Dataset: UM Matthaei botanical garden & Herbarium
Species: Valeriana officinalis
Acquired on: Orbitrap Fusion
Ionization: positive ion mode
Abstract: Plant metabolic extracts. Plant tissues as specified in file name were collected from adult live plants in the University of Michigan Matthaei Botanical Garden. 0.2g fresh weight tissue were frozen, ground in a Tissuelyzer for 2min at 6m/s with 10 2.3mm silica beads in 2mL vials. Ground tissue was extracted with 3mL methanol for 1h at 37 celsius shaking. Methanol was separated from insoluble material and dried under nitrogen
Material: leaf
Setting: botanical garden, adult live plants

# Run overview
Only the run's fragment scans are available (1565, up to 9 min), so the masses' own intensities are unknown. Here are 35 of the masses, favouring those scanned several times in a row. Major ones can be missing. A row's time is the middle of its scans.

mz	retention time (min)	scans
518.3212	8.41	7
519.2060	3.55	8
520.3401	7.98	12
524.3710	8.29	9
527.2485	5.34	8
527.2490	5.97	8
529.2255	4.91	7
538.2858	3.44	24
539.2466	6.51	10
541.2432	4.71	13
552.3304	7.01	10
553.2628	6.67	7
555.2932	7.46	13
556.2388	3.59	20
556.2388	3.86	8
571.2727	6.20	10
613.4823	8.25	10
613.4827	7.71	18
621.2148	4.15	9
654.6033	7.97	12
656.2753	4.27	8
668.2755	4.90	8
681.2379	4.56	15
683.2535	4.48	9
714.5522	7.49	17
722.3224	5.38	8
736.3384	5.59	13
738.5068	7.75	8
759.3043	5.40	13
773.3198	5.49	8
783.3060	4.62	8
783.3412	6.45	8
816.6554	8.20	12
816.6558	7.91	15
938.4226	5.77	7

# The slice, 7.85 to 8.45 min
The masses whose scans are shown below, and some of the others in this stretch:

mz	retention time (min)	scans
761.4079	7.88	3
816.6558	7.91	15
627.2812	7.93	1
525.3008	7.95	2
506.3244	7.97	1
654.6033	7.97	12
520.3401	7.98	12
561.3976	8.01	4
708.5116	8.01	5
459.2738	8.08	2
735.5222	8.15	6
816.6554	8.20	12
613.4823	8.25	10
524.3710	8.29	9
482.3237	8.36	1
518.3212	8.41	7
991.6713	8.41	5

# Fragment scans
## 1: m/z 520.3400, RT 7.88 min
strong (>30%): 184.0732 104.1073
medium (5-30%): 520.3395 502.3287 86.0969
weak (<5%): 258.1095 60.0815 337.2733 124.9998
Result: LPC 18:2, C26H50NO7P, [M+H]+; lysophosphatidylcholine by its class-specific fragments.
Fragment ions:
  86.0969: C5H12N+
  104.1073: C5H14NO+
  184.0732: C5H15NO4P+
  520.3395: C26H51NO7P+ (precursor)

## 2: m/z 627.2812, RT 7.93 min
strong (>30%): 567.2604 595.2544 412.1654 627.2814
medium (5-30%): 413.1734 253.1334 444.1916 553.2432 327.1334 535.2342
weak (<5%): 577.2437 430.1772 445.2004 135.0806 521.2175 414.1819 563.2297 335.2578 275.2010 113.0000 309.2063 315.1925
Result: Likely formula C35H38N4O7 ([M+H]+, ion C35H39N4O7+).
Fragment ions:
  412.1654: C25H22N3O3+
  413.1734: C22H25N2O6+
  430.1772: C25H24N3O4+
  445.2004: C23H29N2O7+
  535.2342: C32H31N4O4+ (C3H8O3 lost)
  567.2604: C33H35N4O5+ (C2H4O2 lost)
  627.2814: C35H39N4O7+ (precursor)

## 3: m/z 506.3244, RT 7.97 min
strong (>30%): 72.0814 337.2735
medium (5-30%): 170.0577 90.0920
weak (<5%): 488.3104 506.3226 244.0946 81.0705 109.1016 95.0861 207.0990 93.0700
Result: Likely formula C25H48NO7P ([M+H]+, ion C25H49NO7P+).
Fragment ions:
  72.0814: C4H10N+
  90.0920: C4H12NO+
  170.0577: C4H13NO4P+
  506.3226: C25H49NO7P+ (precursor)
Structure candidates for C25H48NO7P [M+H]+, most likely first:
  CCCCCC=CCC=CCCCCCCCC(=O)OC(CO)COP(=O)(O)OCCN(C)C: 0.23
  CCCCCC=CCC=CCCCCCCCC(=O)OCC(O)COP(=O)(O)OCCN(C)C (in silico): 0.16
  other: 0.61

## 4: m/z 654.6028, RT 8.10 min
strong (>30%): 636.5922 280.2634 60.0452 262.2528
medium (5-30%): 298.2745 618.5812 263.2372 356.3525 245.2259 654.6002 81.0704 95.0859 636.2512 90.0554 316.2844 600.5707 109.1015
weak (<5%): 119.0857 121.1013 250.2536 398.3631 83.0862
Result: Ion formula C40H80NO5+; adduct and structure open.
Fragment ions:
  60.0452: C2H6NO+
  81.0704: C6H9+
  83.0862: C6H11+
  90.0554: C3H8NO2+
  95.0859: C7H11+
  109.1015: C8H13+
  119.0857: C9H11+
  121.1013: C9H13+
  250.2536: C17H32N+
  262.2528: C18H32N+
  263.2372: C18H31O+
  280.2634: C18H34NO+
  298.2745: C18H36NO2+
  356.3525: C22H46NO2+
  398.3631: C24H48NO3+
  636.5922: C40H78NO4+ (H2O lost)
  654.6002: C40H80NO5+ (precursor)

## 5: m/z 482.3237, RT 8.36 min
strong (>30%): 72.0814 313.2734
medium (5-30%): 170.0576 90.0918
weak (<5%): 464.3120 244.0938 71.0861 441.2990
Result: Tentatively CCCCCCCCCCCCCCCC(=O)OCC(O)COP(=O)(O)OCCN(C)C or a related isomer (C23H48NO7P, [M+H]+).
Fragment ions:
  72.0814: C4H10N+
  90.0918: C4H12NO+
  170.0576: C4H13NO4P+

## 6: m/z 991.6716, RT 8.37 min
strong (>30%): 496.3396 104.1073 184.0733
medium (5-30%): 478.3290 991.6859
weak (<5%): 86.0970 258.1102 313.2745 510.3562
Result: Ion formula C48H101N2O14P2+; adduct and structure open.
Fragment ions:
  104.1073: C5H14NO+
  184.0733: C5H15NO4P+
  478.3290: C24H49NO6P+
  991.6859: C48H101N2O14P2+ (precursor)

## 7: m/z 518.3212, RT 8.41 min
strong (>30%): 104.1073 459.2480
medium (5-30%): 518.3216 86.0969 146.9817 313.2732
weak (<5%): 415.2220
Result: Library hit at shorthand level: LPC 16:0 | C24H50NO7P | [M+Na]+.
Fragment ions:
  86.0969: C5H12N+
  104.1073: C5H14NO+
  146.9817: C2H5NaO4P+
  518.3216: C24H50NNaO7P+ (precursor)

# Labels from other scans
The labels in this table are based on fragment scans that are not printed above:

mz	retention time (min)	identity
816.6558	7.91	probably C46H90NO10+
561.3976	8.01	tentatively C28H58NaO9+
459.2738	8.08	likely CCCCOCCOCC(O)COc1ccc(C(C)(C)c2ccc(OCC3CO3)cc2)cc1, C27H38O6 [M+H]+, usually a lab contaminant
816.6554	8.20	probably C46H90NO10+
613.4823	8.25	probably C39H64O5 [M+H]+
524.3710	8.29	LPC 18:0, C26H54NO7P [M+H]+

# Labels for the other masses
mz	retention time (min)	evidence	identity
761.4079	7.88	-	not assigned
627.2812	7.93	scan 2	probably C35H38N4O7 [M+H]+
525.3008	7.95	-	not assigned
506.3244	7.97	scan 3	probably C25H48NO7P [M+H]+
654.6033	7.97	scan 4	C40H80NO5+
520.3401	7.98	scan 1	LPC 18:2, C26H50NO7P [M+H]+
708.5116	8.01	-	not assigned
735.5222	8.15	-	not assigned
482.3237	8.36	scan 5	tentatively CCCCCCCCCCCCCCCC(=O)OCC(O)COP(=O)(O)OCCN(C)C or an isomer, C23H48NO7P [M+H]+
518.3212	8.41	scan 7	putatively LPC 16:0, C24H50NO7P [M+Na]+
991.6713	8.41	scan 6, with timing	probably [2M+H]+ of the molecule that gives 518.3212 (putatively LPC 16:0)

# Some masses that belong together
- At 8.41 min, 2 masses probably come from one molecule, putatively LPC 16:0 (C24H50NO7P): 518.3212 [M+Na]+ and 991.6713 [2M+H]+.